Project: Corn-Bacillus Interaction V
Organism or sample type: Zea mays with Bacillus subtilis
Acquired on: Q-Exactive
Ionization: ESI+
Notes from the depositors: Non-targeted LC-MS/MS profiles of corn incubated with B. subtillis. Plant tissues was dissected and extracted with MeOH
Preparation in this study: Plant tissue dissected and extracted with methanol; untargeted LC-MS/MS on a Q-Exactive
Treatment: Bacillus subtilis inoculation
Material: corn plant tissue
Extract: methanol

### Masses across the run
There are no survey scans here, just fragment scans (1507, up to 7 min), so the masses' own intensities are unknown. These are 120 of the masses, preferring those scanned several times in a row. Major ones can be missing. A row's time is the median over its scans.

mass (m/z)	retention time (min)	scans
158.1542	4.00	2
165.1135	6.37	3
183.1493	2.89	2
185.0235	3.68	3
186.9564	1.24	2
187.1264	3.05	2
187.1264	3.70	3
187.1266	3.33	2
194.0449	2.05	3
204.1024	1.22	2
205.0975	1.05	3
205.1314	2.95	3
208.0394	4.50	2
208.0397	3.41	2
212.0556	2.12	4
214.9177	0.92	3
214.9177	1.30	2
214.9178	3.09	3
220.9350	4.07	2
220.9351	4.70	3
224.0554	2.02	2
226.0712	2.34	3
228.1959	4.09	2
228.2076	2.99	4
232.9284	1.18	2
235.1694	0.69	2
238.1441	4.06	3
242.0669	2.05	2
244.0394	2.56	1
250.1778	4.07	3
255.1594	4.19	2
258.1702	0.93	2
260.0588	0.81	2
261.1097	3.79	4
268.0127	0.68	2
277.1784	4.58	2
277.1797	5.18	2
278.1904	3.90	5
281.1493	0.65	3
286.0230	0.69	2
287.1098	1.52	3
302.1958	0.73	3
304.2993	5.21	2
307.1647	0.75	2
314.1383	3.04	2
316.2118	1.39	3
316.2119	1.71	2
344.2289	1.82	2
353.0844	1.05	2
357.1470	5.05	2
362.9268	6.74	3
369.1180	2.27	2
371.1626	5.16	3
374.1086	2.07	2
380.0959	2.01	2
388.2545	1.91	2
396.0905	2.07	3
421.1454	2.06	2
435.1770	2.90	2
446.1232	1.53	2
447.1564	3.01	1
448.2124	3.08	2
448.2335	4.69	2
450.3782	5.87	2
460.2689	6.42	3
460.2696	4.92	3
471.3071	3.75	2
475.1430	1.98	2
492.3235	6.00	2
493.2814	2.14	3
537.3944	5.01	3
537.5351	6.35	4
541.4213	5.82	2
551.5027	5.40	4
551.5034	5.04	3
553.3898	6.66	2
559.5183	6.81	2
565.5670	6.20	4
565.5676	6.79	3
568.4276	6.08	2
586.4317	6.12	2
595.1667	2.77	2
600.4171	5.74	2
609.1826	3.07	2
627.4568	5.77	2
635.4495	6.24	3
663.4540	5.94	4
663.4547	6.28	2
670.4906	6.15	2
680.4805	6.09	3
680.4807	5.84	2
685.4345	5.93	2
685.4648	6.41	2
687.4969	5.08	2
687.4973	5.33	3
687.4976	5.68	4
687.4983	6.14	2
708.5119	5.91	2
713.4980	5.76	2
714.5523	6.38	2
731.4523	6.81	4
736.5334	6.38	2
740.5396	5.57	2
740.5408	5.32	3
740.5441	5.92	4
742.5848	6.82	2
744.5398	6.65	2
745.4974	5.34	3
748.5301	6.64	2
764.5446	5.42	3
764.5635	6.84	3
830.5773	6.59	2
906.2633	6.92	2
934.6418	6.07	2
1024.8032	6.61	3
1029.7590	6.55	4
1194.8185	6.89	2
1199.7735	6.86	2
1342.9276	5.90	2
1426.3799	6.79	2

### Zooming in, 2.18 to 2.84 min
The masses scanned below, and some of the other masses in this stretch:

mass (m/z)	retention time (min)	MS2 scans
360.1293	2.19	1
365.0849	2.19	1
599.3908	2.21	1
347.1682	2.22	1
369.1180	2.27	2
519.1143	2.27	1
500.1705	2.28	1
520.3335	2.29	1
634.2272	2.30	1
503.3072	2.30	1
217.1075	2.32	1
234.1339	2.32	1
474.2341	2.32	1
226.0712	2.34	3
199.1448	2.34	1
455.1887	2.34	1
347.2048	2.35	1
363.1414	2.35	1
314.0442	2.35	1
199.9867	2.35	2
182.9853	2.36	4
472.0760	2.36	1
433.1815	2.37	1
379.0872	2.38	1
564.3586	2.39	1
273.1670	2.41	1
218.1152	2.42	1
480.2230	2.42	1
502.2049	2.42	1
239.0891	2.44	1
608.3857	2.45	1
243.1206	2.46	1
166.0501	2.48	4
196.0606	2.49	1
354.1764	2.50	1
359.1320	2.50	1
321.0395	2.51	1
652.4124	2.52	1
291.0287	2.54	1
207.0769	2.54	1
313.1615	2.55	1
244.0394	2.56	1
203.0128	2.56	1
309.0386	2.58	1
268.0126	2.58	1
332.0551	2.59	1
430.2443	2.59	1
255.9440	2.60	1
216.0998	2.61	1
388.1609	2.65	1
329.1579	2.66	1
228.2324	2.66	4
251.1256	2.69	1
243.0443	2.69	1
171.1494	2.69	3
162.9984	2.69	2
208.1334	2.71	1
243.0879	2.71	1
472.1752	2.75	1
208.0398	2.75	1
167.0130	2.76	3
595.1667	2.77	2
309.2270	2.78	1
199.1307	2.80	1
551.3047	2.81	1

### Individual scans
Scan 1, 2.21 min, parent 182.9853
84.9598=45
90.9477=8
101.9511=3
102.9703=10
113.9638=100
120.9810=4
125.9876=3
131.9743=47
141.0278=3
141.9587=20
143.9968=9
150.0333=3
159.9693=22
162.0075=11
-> Likely inorganic or metal-containing ion.

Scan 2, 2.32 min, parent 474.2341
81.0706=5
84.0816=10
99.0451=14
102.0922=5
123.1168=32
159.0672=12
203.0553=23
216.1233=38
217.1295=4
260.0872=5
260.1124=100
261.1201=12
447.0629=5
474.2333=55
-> Best ion formula, uncertain: C22H36NO10+.
Annotated peaks: 81.0706 C6H9+; 84.0816 C5H10N+; 102.0922 C5H12NO+; 123.1168 C9H15+; 159.0672 C10H9NO+•; 203.0553 C8H11O6+; 216.1233 C10H18NO4+; 260.1124 C11H18NO6+; 474.2333 C22H36NO10+ (precursor)

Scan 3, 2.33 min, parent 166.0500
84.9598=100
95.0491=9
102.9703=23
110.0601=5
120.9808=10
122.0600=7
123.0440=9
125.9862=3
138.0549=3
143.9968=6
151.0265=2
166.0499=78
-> Ion formula C8H8NO3+; adduct and structure open. May be an in-source fragment. Some main peaks are unassigned, so the spectrum may be mixed.

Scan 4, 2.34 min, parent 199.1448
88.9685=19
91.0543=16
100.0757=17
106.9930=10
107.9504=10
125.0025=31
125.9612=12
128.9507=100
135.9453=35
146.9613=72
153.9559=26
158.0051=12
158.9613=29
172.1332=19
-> Best ion formula, uncertain: C10H19N2O2+. This spectrum alone may not be enough to confirm it. Some main peaks are unassigned, so the spectrum may be mixed.

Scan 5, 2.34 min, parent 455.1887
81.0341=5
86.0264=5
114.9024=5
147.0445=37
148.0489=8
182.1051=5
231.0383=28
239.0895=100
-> Likely Lactone G (AA-DEG), O=C1CCCCC(=O)OCCOCCO1 (C10H16O5, [2M+Na]+). This ion alone may not settle the call.
Annotated peaks: 81.0341 C5H5O+; 147.0445 C9H7O2+; 239.0895 C10H16NaO5+

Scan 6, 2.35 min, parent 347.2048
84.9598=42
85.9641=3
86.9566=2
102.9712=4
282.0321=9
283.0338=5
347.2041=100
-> Ion formula C15H32NaO7+; adduct and structure open. This ion alone may not settle the call.

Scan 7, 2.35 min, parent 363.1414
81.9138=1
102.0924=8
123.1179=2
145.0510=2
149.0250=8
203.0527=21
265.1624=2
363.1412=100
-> Ion C17H24NaO7+, likely [M+Na]+ of C17H24O7; structure open.
Annotated peaks: 203.0527 C6H12NaO6+; 363.1412 C17H24NaO7+ (precursor)

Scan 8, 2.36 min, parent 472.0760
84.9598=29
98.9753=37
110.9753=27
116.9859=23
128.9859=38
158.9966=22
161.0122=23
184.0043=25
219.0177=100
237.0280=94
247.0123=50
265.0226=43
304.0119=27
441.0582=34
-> Likely metal adduct ion.

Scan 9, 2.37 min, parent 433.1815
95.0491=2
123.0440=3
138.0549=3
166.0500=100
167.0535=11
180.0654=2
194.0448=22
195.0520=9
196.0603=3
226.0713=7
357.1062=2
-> Ion C18H29N2O10+, likely [M+NH4]+ of C18H25NO10; structure open.
Annotated peaks: 166.0500 C8H8NO3+; 194.0448 C9H8NO4+; 226.0713 C10H12NO5+

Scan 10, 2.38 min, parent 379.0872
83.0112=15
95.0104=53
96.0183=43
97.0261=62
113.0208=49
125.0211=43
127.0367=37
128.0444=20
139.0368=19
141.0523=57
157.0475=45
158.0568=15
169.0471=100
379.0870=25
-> By mass alone: 96.0183 C3H2N3O+.

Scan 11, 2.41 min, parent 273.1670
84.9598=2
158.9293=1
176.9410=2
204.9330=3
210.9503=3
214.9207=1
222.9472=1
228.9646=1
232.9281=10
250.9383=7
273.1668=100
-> Likely inorganic or metal-containing ion.

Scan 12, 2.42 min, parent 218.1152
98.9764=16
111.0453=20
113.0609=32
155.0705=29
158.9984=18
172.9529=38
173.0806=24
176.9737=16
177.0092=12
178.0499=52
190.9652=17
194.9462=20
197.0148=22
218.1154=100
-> Best ion formula, uncertain: C11H17NNaO2+. This scan alone may not settle the call.

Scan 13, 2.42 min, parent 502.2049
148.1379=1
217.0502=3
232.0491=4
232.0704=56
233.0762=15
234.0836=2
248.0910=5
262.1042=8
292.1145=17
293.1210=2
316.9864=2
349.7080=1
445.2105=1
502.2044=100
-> Ion C24H33NNaO9+, likely [M+Na]+ of C24H33NO9; structure open.
Annotated peaks: 217.0502 C12H9O4+; 232.0704 C11H13NaO4+•; 248.0910 C13H14NO4+; 262.1042 C12H17NNaO4+; 292.1145 C13H19NNaO5+; 502.2044 C24H33NNaO9+ (precursor)
Chance of each structure for C24H33NO9 [M+Na]+: COc1cc(C(NCCO)C(CO)Oc2c(OC)cc(C=CCO)cc2OC)cc(OC)c1O (in silico) (0.20); none of these (0.80)

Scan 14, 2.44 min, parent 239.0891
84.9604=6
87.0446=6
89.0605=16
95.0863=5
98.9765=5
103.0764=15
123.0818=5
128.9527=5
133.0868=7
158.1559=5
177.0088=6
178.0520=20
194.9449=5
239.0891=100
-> Ion formula C10H16NaO5+; adduct and structure open. This ion alone may not settle the call.

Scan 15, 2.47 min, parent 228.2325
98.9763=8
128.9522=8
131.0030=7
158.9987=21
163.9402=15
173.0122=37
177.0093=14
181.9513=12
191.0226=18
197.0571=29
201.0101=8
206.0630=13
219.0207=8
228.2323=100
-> Likely inorganic or metal-containing ion. This scan alone may not settle the call.

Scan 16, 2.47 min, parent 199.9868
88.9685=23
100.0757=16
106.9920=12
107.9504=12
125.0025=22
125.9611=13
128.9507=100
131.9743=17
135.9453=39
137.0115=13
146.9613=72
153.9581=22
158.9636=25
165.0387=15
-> Likely inorganic or metal-containing ion.

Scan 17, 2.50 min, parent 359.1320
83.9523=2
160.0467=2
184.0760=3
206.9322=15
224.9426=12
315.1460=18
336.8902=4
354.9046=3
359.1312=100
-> Ion formula C14H24NaO9+; adduct and structure open. This scan alone may not settle the call.

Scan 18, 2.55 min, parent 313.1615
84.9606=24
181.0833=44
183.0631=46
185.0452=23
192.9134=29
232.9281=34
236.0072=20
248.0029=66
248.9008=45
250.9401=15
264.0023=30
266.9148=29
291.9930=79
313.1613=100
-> Best ion formula, uncertain: C14H26NaO6+. This scan alone may not settle the call. Some main peaks are unassigned, so the spectrum may be mixed.

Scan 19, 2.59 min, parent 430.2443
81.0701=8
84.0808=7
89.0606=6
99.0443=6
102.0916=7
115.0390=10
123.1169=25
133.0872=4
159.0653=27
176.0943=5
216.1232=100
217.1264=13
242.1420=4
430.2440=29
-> Likely COC(=O)CCC(=O)OCCN1C(C)(C)CC(OC(=O)CCC(=O)OC)CC1(C)C (C21H35NO8, [M+H]+). Class: Carboxylic acids and derivatives.
Annotated peaks: 81.0701 C6H9+; 84.0808 C5H10N+ tetrahydropyridinium (piperidine type); 89.0606 C4H9O2+; 99.0443 C5H7O2+; 102.0916 C5H12NO+; 115.0390 C5H7O3+; 123.1169 C9H15+; 159.0653 C7H11O4+; 216.1232 C10H18NO4+; 430.2440 C21H36NO8+ (precursor)
Chance of each structure for C21H35NO8 [M+H]+: COC(=O)CCC(=O)OCCN1C(C)(C)CC(OC(=O)CCC(=O)OC)CC1(C)C (0.78); none of these (0.22)

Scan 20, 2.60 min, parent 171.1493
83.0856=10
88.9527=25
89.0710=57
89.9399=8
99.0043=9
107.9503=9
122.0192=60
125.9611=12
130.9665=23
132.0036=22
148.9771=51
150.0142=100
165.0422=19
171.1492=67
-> Best ion formula, uncertain: C9H19N2O+. This spectrum alone may not be enough to confirm it. Some main peaks are unassigned, so the spectrum may be mixed.

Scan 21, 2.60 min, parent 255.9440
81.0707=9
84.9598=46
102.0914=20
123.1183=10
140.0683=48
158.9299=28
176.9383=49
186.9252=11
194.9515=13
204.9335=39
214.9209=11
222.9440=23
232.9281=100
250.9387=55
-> Likely inorganic or metal-containing ion.

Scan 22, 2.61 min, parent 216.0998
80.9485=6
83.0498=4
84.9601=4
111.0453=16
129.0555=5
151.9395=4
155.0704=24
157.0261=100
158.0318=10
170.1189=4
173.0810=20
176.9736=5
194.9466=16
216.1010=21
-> Ion formula C11H15NNaO2+; adduct and structure open. This ion alone may not settle the call.
Annotated peaks: 155.0704 C9H10NNa+•; 157.0261 C8H6NaO2+ loss of C3H9N; 173.0810 C9H12NNaO+•; 216.1010 C11H15NNaO2+ (precursor)

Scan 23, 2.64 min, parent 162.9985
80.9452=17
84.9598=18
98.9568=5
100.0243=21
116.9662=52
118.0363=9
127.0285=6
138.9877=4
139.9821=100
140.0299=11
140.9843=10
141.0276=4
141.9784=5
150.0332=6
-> Likely inorganic or metal-containing ion.

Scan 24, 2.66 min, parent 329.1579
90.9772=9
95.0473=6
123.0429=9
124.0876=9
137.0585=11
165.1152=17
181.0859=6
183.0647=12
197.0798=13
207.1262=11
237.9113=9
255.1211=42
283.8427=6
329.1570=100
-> Best ion formula, uncertain: C14H26NaO7+. This scan alone may not settle the call.

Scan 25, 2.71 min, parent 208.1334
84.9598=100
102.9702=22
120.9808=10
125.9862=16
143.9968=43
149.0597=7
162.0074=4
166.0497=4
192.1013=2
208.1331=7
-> Best ion formula, uncertain: C12H18NO2+. Some main peaks are unassigned, so the spectrum may be mixed.

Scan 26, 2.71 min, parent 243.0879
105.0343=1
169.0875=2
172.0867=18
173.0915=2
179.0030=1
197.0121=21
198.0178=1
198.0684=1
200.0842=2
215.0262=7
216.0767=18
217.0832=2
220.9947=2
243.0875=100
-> Best ion formula, uncertain: C12H11N4O2+. This scan alone may not settle the call.
Annotated peaks: 105.0343 C7H5O+; 172.0867 C10H10N3+ loss of C2HNO2; 216.0767 C11H10N3O2+ loss of HCN; 243.0875 C12H11N4O2+ (precursor)

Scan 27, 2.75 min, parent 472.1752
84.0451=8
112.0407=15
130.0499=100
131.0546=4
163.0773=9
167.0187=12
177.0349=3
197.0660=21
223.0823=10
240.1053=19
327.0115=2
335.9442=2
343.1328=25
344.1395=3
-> Best ion formula, uncertain: C20H30N3O8S+.
Annotated peaks: 84.0451 C4H6NO+; 130.0499 C5H8NO3+; 167.0187 C4H7O7+; 197.0660 C6H13O7+; 223.0823 C8H15O7+; 240.1053 C12H18NO2S+; 343.1328 C15H23N2O5S+

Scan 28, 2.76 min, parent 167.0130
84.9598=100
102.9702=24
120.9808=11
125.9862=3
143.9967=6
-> Reads as calcium adduct ion (CaC5H7N2O2+).

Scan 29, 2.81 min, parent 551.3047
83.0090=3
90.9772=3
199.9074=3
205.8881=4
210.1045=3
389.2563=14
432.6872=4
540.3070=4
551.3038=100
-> Ion formula C24H48NaO12+; adduct and structure open. This ion alone may not settle the call.

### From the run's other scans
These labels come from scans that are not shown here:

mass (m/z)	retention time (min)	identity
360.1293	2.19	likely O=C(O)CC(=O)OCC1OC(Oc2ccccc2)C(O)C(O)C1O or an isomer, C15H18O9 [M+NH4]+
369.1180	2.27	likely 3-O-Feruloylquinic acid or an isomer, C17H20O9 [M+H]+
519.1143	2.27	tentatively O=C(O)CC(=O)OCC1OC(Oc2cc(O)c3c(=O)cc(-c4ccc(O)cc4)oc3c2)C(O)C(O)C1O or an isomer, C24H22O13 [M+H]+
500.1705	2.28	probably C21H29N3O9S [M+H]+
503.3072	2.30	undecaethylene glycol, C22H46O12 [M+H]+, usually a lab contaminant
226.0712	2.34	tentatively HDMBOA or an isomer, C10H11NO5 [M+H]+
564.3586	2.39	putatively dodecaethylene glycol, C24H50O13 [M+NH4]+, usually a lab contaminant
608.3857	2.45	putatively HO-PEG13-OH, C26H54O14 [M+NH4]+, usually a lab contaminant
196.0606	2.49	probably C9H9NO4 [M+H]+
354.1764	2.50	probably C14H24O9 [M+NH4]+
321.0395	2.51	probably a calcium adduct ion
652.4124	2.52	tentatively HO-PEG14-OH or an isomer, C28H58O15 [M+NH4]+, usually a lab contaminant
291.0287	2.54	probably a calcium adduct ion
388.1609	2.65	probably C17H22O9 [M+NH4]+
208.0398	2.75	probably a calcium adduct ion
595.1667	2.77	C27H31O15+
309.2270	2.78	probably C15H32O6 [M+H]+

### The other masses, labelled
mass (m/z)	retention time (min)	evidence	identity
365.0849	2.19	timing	probably [M+Na]+ of the molecule that gives 360.1293 (likely O=C(O)CC(=O)OCC1OC(Oc2ccccc2)C(O)C(O)C1O or an isomer)
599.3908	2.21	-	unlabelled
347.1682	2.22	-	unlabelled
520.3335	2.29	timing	probably [M+NH4]+ of the molecule that gives 503.3072 (undecaethylene glycol), usually a lab contaminant
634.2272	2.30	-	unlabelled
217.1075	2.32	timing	probably [M+H]+ of the molecule that gives 455.1887 (likely Lactone G (AA-DEG)), usually a lab contaminant
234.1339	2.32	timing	probably [M+NH4]+ of the molecule that gives 455.1887 (likely Lactone G (AA-DEG)), usually a lab contaminant
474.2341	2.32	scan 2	tentatively C22H36NO10+
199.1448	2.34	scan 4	tentatively C10H19N2O2+ (the spectrum may be mixed)
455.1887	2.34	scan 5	likely Lactone G (AA-DEG), C10H16O5 [2M+Na]+, usually a lab contaminant
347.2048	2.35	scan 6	probably C15H32NaO7+
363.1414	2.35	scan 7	probably C17H24O7 [M+Na]+
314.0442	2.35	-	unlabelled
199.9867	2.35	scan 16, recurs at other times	probably an inorganic or metal-containing ion (perhaps background, or a peak's tail)
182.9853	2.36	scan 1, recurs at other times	probably an inorganic or metal-containing ion (perhaps background, or a peak's tail)
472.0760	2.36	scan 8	probably a metal adduct ion
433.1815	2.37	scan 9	probably C18H25NO10 [M+NH4]+
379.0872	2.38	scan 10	unlabelled
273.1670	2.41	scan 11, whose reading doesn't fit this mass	unlabelled
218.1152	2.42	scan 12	tentatively C11H17NNaO2+
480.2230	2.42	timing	probably [M+H]+ of the molecule that gives 502.2049 (C24H33NO9)
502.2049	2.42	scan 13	probably C24H33NO9 [M+Na]+
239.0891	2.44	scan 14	probably C10H16NaO5+
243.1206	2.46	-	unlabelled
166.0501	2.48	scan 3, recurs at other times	probably C8H8NO3+ (the spectrum may be mixed) (perhaps background, or a peak's tail)
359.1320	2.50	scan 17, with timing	probably [M+Na]+ of the molecule that gives 354.1764 (C14H24O9)
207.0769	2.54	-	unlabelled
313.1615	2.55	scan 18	tentatively C14H26NaO6+ (the spectrum may be mixed)
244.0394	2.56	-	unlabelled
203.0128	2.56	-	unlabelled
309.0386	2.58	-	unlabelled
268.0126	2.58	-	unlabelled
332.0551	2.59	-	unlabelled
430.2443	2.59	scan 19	likely COC(=O)CCC(=O)OCCN1C(C)(C)CC(OC(=O)CCC(=O)OC)CC1(C)C, C21H35NO8 [M+H]+, usually a lab contaminant
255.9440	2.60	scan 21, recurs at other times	probably an inorganic or metal-containing ion (perhaps background, or a peak's tail)
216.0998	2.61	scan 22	probably C11H15NNaO2+
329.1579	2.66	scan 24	tentatively C14H26NaO7+
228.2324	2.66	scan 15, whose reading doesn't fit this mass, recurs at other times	unlabelled (perhaps background, or a peak's tail)
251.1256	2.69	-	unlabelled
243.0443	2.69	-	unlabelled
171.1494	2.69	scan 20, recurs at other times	tentatively C9H19N2O+ (the spectrum may be mixed) (perhaps background, or a peak's tail)
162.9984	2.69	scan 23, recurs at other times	probably an inorganic or metal-containing ion (perhaps background, or a peak's tail)
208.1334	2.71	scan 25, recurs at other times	tentatively C12H18NO2+ (the spectrum may be mixed) (perhaps background, or a peak's tail)
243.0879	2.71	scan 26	tentatively C12H11N4O2+
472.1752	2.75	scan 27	tentatively C20H30N3O8S+
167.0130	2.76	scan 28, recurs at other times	probably a calcium adduct ion (perhaps background, or a peak's tail)
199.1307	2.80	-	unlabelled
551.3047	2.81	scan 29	probably C24H48NaO12+

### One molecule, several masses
- At 2.19 min, 2 masses probably come from one molecule, likely O=C(O)CC(=O)OCC1OC(Oc2ccccc2)C(O)C(O)C1O or an isomer (C15H18O9): 360.1293 [M+NH4]+ and 365.0849 [M+Na]+.
- At 2.30 min, 2 masses probably come from one molecule, undecaethylene glycol (C22H46O12), usually a lab contaminant: 503.3072 [M+H]+ and 520.3335 [M+NH4]+.
- At 2.34 min, 3 masses probably come from one molecule, likely Lactone G (AA-DEG) (C10H16O5), usually a lab contaminant: 455.1887 [2M+Na]+, 217.1075 [M+H]+ and 234.1339 [M+NH4]+.
- At 2.42 min, 2 masses probably come from one molecule, C24H33NO9: 502.2049 [M+Na]+ and 480.2230 [M+H]+.
- At 2.50 min, 2 masses probably come from one molecule, C14H24O9: 354.1764 [M+NH4]+ and 359.1320 [M+Na]+.